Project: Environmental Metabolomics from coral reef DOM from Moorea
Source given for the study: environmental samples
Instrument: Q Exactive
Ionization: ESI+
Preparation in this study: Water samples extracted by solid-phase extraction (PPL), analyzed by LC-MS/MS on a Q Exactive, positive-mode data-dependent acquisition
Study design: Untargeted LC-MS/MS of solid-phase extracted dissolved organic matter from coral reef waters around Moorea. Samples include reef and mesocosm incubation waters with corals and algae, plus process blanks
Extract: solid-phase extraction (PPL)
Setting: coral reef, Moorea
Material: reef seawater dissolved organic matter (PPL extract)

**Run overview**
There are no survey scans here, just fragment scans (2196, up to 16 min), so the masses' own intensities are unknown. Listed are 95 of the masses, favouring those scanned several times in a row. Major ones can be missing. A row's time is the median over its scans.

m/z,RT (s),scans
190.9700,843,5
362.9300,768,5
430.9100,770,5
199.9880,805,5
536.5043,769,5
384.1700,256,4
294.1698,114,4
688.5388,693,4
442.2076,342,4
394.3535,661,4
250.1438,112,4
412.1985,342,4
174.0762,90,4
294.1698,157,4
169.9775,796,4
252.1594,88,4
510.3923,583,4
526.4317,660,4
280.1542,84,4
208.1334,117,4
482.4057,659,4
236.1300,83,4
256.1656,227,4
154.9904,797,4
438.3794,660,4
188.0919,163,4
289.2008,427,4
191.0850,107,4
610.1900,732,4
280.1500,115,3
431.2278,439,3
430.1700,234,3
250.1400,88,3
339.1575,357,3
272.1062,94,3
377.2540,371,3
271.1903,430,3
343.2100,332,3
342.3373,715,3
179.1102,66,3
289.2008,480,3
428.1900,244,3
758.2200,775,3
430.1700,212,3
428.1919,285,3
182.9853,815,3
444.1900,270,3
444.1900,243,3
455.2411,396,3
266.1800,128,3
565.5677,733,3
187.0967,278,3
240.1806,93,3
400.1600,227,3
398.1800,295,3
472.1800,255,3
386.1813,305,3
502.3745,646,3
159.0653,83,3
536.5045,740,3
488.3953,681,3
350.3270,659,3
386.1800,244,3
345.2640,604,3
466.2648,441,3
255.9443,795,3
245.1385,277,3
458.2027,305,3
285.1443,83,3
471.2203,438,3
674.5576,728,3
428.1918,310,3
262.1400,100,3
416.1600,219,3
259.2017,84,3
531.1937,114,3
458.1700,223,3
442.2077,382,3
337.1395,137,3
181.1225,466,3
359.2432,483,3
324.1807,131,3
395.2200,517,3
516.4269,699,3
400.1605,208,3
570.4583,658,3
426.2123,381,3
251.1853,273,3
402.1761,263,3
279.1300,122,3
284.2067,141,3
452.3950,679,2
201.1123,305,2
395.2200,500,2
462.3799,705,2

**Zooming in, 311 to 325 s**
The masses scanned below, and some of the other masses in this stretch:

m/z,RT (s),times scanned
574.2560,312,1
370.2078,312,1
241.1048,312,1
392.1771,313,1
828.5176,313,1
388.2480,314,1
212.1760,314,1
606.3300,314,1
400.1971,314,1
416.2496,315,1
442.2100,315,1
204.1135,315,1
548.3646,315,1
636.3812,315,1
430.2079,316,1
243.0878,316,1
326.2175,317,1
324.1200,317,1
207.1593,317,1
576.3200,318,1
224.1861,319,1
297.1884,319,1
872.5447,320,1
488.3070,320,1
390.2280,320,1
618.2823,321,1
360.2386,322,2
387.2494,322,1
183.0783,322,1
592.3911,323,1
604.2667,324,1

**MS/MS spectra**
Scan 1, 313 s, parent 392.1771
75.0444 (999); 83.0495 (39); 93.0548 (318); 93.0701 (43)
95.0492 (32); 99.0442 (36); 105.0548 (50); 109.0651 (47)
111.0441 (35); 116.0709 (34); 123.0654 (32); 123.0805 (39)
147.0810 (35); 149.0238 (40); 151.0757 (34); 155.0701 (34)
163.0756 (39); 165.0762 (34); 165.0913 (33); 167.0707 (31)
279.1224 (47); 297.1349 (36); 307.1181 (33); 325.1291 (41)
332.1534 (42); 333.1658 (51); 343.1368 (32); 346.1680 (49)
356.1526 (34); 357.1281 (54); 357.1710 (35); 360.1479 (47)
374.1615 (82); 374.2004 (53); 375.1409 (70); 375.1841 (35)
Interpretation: Formula candidates: C13H30NO12+ 0.56. Under C13H30NO12+: fragments: 149.0238 C8H5O3+, 109.0651 C7H9O+, 105.0548 C4H9O3+, 93.0701 C7H9+, 93.0548 C3H9O3+, 75.0444 C3H7O2+.

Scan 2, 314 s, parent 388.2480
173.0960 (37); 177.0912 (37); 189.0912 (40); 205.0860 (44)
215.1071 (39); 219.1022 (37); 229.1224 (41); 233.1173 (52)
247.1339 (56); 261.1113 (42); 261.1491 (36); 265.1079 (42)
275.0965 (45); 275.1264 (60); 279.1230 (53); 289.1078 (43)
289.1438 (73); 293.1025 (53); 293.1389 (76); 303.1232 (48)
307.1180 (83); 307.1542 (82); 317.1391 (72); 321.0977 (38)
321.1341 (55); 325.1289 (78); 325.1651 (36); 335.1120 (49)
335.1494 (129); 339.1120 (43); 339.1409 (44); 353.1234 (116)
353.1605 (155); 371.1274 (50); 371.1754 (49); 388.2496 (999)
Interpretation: Best ion formula, uncertain: C23H34NO4+. This scan alone may not settle the call.

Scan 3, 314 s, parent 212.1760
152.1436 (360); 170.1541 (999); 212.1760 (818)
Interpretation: Likely formula C11H21N3O ([M+H]+, ion C11H22N3O+). (p = 0.82).
Peaks:
  152.1436 = C10H18N+ loss of CH4N2O
  170.1541 = C10H20NO+ loss of CH2N2
  212.1760 = precursor

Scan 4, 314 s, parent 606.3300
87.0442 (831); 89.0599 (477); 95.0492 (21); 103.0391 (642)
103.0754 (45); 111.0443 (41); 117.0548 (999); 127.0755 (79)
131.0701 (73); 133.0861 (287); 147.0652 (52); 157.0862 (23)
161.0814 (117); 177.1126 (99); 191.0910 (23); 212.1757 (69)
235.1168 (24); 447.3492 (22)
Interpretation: Fragments with one fitting formula: 161.0814 C7H13O4+, 147.0652 C6H11O4+, 133.0861 C6H13O3+, 131.0701 C6H11O3+, 127.0755 C7H11O2+, 117.0548 C5H9O3+, 103.0391 C4H7O3+, 89.0599 C4H9O2+, 87.0442 C4H7O2+. Commonly read as 133.0861 (polyethylene glycol unit), 89.0599 (polyethylene glycol unit), though other structures fit.

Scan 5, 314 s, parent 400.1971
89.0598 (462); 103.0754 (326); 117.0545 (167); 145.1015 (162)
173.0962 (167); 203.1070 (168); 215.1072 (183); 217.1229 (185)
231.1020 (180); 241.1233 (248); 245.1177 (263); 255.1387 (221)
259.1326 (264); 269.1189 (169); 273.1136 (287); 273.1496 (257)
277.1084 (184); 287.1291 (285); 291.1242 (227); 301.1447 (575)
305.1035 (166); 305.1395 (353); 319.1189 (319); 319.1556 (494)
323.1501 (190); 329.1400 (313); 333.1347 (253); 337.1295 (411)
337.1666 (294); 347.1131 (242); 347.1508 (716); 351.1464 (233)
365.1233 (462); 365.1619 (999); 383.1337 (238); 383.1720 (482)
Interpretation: Likely formula C19H26O8 ([M+NH4]+, ion C19H30NO8+).

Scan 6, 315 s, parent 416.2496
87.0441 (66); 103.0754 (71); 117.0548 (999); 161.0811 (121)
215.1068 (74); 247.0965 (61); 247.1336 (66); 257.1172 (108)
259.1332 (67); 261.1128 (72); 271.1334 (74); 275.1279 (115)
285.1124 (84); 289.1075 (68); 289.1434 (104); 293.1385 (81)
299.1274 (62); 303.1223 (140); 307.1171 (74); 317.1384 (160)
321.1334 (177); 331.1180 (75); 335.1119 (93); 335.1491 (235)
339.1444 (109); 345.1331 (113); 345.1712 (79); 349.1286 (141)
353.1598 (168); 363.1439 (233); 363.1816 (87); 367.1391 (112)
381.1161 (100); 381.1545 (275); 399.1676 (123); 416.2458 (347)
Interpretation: Tentatively COC(=O)COCCOCCOCCOCCOCCOCCOCCO or a related isomer (C17H34O10, [M+NH4]+). Some main peaks are unassigned, so the spectrum may be mixed.

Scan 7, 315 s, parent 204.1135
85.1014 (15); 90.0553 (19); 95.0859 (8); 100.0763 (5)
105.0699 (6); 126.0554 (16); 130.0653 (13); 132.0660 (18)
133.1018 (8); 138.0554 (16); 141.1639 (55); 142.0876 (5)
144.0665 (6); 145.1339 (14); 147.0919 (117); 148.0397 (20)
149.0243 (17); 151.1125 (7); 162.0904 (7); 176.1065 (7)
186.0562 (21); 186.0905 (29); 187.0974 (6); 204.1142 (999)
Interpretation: Fragments with one fitting formula: 147.0919 C9H11N2+, 133.1018 C10H13+, 130.0653 C9H8N+, 95.0859 C7H11+, 85.1014 C6H13+.

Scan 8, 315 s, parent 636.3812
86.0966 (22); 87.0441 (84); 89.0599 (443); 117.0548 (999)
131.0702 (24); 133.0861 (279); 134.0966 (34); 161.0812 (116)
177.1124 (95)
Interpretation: [M+NH4]+ of C27H54O15, probably COC(=O)COCCOCCOCCOCCOCCOCCOCCOCCOCCOCCOCCOCCO. (p = 0.73).
Possible structures for C27H54O15 [M+NH4]+ (probability):
  COC(=O)COCCOCCOCCOCCOCCOCCOCCOCCOCCOCCOCCOCCO 73%
  O=C(O)CCOCCOCCOCCOCCOCCOCCOCCOCCOCCOCCOCCOCCO 6%
  none of these 21%
Peaks:
  87.0441 = C4H7O2+
  89.0599 = C4H9O2+ from *CCOCCO
  117.0548 = C5H9O3+
  133.0861 = C6H13O3+ from *CCOCCOCCO
  161.0812 = C7H13O4+
  177.1124 = C8H17O4+ from *CCOCCOCCOCCO

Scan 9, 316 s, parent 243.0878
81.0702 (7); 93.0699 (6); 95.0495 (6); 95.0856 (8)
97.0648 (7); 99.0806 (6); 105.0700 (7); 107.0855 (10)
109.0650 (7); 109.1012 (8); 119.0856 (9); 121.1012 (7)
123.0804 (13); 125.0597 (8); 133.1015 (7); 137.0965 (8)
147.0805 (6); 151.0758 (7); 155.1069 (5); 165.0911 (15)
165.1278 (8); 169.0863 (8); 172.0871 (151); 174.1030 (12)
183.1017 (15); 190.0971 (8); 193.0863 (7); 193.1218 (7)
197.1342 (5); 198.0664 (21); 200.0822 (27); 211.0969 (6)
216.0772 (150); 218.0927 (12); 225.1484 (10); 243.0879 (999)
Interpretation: Likely lumichrome, Cc1cc2nc3[nH]c(=O)[nH]c(=O)c3nc2cc1C or a close isomer (C12H10N4O2, [M+H]+). (p = 0.89). Likely class: Pteridines and derivatives.
Peaks:
  105.0700 = C8H9+
  119.0856 = C9H11+
  147.0805 = C10H11O+ loss of C2N4O
  172.0871 = C10H10N3+ loss of C2HNO2
  198.0664 = C11H8N3O+ loss of CH3NO
  200.0822 = C11H10N3O+ loss of HNCO
  216.0772 = C11H10N3O2+ loss of HCN
  243.0879 = precursor

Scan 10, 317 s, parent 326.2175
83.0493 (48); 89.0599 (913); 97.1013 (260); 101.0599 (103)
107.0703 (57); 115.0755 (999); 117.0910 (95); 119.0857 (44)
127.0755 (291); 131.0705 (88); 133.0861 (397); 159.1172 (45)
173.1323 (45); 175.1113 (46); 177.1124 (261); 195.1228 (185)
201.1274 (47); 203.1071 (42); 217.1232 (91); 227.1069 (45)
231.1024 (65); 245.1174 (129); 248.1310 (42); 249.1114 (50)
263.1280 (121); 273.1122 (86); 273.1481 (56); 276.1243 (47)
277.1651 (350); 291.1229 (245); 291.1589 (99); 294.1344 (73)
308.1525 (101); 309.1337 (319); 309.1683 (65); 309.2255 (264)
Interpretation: Likely formula C14H28O7 ([M+NH4]+, ion C14H32NO7+). (p = 0.89).
Peaks:
  83.0493 = C5H7O+
  89.0599 = C4H9O2+
  97.1013 = C7H13+
  101.0599 = C5H9O2+
  107.0703 = C4H11O3+
  115.0755 = C6H11O2+
  117.0910 = C6H13O2+
  119.0857 = C9H11+
  127.0755 = C7H11O2+
  131.0705 = C6H11O3+
  133.0861 = C6H13O3+
  159.1172 = C12H15+
  173.1323 = C13H17+
  175.1113 = C12H15O+
  177.1124 = C8H17O4+
  195.1228 = C8H19O5+
  277.1651 = C13H25O6+

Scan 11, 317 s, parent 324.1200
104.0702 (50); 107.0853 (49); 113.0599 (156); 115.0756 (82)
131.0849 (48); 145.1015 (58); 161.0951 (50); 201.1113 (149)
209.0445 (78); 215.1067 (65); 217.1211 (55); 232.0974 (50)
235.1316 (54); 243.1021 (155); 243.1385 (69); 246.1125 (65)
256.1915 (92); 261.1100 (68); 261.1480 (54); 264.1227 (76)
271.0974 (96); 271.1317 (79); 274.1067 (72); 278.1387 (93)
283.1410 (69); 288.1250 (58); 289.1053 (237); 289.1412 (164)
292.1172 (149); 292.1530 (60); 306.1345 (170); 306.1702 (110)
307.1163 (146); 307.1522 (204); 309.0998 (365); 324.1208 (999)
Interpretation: Fragments with one fitting formula: 145.1015 C11H13+, 115.0756 C6H11O2+, 113.0599 C6H9O2+, 107.0853 C8H11+, 104.0702 C4H10NO2+.

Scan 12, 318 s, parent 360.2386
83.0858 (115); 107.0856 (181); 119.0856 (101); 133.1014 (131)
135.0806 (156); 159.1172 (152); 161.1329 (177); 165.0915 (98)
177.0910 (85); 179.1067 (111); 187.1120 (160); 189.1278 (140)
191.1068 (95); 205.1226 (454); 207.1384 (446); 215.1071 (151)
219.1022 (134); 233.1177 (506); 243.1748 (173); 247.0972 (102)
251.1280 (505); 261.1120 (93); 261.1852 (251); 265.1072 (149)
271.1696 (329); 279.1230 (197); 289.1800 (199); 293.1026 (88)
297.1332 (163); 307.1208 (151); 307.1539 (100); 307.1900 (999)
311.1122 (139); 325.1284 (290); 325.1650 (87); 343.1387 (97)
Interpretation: Likely formula C18H30O6 ([M+NH4]+, ion C18H34NO6+).

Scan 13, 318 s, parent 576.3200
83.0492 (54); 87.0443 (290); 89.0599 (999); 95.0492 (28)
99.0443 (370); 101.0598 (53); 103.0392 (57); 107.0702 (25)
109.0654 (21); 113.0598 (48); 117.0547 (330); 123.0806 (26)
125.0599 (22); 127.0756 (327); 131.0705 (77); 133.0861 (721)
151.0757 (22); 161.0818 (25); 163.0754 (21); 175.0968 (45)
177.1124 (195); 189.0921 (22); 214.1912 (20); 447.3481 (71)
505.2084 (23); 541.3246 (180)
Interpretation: Fragments with one fitting formula: 133.0861 C6H13O3+, 131.0705 C6H11O3+, 127.0756 C7H11O2+, 117.0547 C5H9O3+, 103.0392 C4H7O3+, 101.0598 C5H9O2+, 99.0443 C5H7O2+, 89.0599 C4H9O2+, 87.0443 C4H7O2+, 83.0492 C5H7O+. Commonly read as 133.0861 (polyethylene glycol unit), 89.0599 (polyethylene glycol unit), though other structures fit. Formula candidates: C28H50NO9S+ 0.11.

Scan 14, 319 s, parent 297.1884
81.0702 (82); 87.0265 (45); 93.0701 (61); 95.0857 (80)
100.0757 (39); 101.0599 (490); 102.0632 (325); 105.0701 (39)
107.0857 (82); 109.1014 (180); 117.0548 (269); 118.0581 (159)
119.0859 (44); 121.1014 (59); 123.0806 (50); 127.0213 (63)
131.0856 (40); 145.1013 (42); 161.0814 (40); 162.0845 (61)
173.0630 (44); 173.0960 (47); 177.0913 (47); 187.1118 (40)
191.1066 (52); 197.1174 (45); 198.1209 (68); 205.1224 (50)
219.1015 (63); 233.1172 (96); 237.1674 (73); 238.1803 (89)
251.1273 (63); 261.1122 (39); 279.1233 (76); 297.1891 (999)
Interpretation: Mass differences fit C2H4O2 to 237.1674. Fragments with one fitting formula: 123.0806 C8H11O+, 121.1014 C9H13+, 119.0859 C9H11+, 109.1014 C8H13+, 107.0857 C8H11+, 105.0701 C8H9+, 101.0599 C5H9O2+, 100.0757 C5H10NO+, 95.0857 C7H11+, 93.0701 C7H9+, 81.0702 C6H9+.

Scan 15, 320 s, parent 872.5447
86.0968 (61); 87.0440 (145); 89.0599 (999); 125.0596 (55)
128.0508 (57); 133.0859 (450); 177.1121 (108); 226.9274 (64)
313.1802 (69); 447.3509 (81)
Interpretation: [M+NH4]+ of C38H78O20, probably OCCOCCOCCOCCOCCOCCOCCOCCOCCOCCOCCOCCOCCOCCOCCOCCOCCOCCOCCO. (p = 0.72). Likely class: Organooxygen compounds.
Possible structures for C38H78O20 [M+NH4]+ (probability):
  OCCOCCOCCOCCOCCOCCOCCOCCOCCOCCOCCOCCOCCOCCOCCOCCOCCOCCOCCO 72%
  none of these 28%
Peaks:
  87.0440 = C4H7O2+
  89.0599 = C4H9O2+ from *CCOCCO
  125.0596 = C7H9O2+
  133.0859 = C6H13O3+ from *CCOCCOCCO
  177.1121 = C8H17O4+ from *CCOCCOCCOCCO
  313.1802 = C20H25O3+

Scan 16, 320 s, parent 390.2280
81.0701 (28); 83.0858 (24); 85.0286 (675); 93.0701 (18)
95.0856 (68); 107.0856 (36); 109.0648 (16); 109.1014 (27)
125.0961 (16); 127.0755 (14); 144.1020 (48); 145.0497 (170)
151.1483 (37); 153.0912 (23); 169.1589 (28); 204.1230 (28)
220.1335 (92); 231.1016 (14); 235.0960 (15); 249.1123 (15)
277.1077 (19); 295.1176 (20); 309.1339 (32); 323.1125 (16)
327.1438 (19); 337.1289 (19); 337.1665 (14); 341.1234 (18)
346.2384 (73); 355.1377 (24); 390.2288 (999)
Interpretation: Best ion formula, uncertain: C22H32NO5+. (p = 0.75).
Peaks:
  81.0701 = C6H9+
  85.0286 = C4H5O2+
  95.0856 = C7H11+
  107.0856 = C8H11+
  144.1020 = C7H14NO2+
  145.0497 = C6H9O4+
  151.1483 = C11H19+
  169.1589 = C11H21O+
  204.1230 = C9H18NO4+
  220.1335 = C13H18NO2+
  346.2384 = C21H32NO3+ loss of CO2
  390.2288 = precursor

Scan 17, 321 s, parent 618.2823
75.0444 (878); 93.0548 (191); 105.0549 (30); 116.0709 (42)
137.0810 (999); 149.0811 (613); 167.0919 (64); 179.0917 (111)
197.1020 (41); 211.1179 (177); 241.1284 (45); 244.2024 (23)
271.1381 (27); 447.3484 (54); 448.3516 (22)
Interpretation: Fragments with one fitting formula: 167.0919 C6H15O5+, 149.0811 C6H13O4+, 137.0810 C5H13O4+, 93.0548 C3H9O3+, 75.0444 C3H7O2+.

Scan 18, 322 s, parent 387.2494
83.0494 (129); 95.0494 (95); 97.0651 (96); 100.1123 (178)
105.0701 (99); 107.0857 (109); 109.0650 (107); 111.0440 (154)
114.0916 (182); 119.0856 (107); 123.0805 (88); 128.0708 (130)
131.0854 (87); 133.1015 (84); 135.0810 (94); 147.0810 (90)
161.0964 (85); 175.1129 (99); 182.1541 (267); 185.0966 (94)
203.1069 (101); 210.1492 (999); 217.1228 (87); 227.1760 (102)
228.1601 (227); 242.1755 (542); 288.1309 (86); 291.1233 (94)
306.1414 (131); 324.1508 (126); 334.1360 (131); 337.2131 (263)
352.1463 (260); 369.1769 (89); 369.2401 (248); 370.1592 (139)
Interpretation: Likely formula C19H34N2O6 ([M+H]+, ion C19H35N2O6+). (p = 0.97).
Peaks:
  83.0494 = C5H7O+
  95.0494 = C6H7O+
  97.0651 = C6H9O+
  100.1123 = C6H14N+
  105.0701 = C8H9+
  107.0857 = C8H11+
  109.0650 = C7H9O+
  111.0440 = C6H7O2+
  114.0916 = C6H12NO+
  119.0856 = C9H11+
  123.0805 = C8H11O+
  128.0708 = C6H10NO2+
  131.0854 = C10H11+
  133.1015 = C10H13+
  135.0810 = C9H11O+
  147.0810 = C10H11O+
  161.0964 = C11H13O+
  182.1541 = C11H20NO+
  185.0966 = C13H13O+
  203.1069 = C13H15O2+
  210.1492 = C12H20NO2+
  227.1760 = C12H23N2O2+
  228.1601 = C12H22NO3+
  242.1755 = C13H24NO3+
  337.2131 = C18H29N2O4+

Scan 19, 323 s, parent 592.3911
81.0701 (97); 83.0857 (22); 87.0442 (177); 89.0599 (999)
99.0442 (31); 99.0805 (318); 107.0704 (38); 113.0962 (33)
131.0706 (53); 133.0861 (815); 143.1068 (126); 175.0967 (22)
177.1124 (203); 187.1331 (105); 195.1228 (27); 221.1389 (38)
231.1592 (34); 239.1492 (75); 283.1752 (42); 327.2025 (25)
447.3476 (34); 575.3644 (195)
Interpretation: Likely formula C26H54O13 ([M+NH4]+, ion C26H58NO13+). (p = 0.99).
Peaks:
  81.0701 = C6H9+
  87.0442 = C4H7O2+
  89.0599 = C4H9O2+
  99.0805 = C6H11O+
  131.0706 = C6H11O3+
  133.0861 = C6H13O3+
  143.1068 = C8H15O2+
  177.1124 = C8H17O4+
  187.1331 = C10H19O3+
  239.1492 = C10H23O6+
  283.1752 = C12H27O7+
  575.3644 = C26H55O13+ loss of NH3

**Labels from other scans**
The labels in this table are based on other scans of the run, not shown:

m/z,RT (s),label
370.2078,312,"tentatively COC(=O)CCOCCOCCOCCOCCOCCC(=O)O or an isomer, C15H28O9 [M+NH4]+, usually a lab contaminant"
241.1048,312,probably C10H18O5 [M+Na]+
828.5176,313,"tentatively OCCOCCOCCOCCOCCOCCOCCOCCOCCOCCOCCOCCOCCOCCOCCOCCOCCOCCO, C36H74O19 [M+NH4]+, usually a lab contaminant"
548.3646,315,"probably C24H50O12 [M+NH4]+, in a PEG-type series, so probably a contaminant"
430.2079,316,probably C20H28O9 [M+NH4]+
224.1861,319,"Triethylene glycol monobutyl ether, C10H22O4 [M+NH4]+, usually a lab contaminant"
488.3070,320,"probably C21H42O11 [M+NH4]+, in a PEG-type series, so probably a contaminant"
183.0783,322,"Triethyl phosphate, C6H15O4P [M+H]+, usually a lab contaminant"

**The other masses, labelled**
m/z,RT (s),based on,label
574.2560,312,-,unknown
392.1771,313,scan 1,unknown
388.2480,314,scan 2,tentatively C23H34NO4+
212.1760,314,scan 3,probably C11H21N3O [M+H]+
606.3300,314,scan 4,unknown
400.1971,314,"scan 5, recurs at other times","probably C19H26O8 [M+NH4]+ (perhaps background, or a peak's tail)"
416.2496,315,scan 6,"tentatively COC(=O)COCCOCCOCCOCCOCCOCCOCCO or an isomer, C17H34O10 [M+NH4]+ (the spectrum may be mixed), usually a lab contaminant"
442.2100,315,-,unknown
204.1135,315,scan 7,unknown
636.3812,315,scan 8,"likely COC(=O)COCCOCCOCCOCCOCCOCCOCCOCCOCCOCCOCCOCCO, C27H54O15 [M+NH4]+, usually a lab contaminant"
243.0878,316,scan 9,"likely lumichrome or an isomer, C12H10N4O2 [M+H]+"
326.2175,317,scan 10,probably C14H28O7 [M+NH4]+
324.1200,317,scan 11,unknown
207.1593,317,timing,"probably [M+H]+ of the molecule that gives 224.1861 (Triethylene glycol monobutyl ether), usually a lab contaminant"
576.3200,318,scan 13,unknown
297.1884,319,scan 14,unknown
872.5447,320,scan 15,"likely OCCOCCOCCOCCOCCOCCOCCOCCOCCOCCOCCOCCOCCOCCOCCOCCOCCOCCOCCO, C38H78O20 [M+NH4]+, usually a lab contaminant"
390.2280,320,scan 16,tentatively C22H32NO5+
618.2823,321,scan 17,unknown
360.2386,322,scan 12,probably C18H30O6 [M+NH4]+
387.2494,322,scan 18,probably C19H34N2O6 [M+H]+
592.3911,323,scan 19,"probably C26H54O13 [M+NH4]+, in a PEG-type series, so probably a contaminant"
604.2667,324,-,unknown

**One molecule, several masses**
- At 319 s, 2 masses probably come from one molecule, Triethylene glycol monobutyl ether (C10H22O4), usually a lab contaminant: 224.1861 [M+NH4]+ and 207.1593 [M+H]+.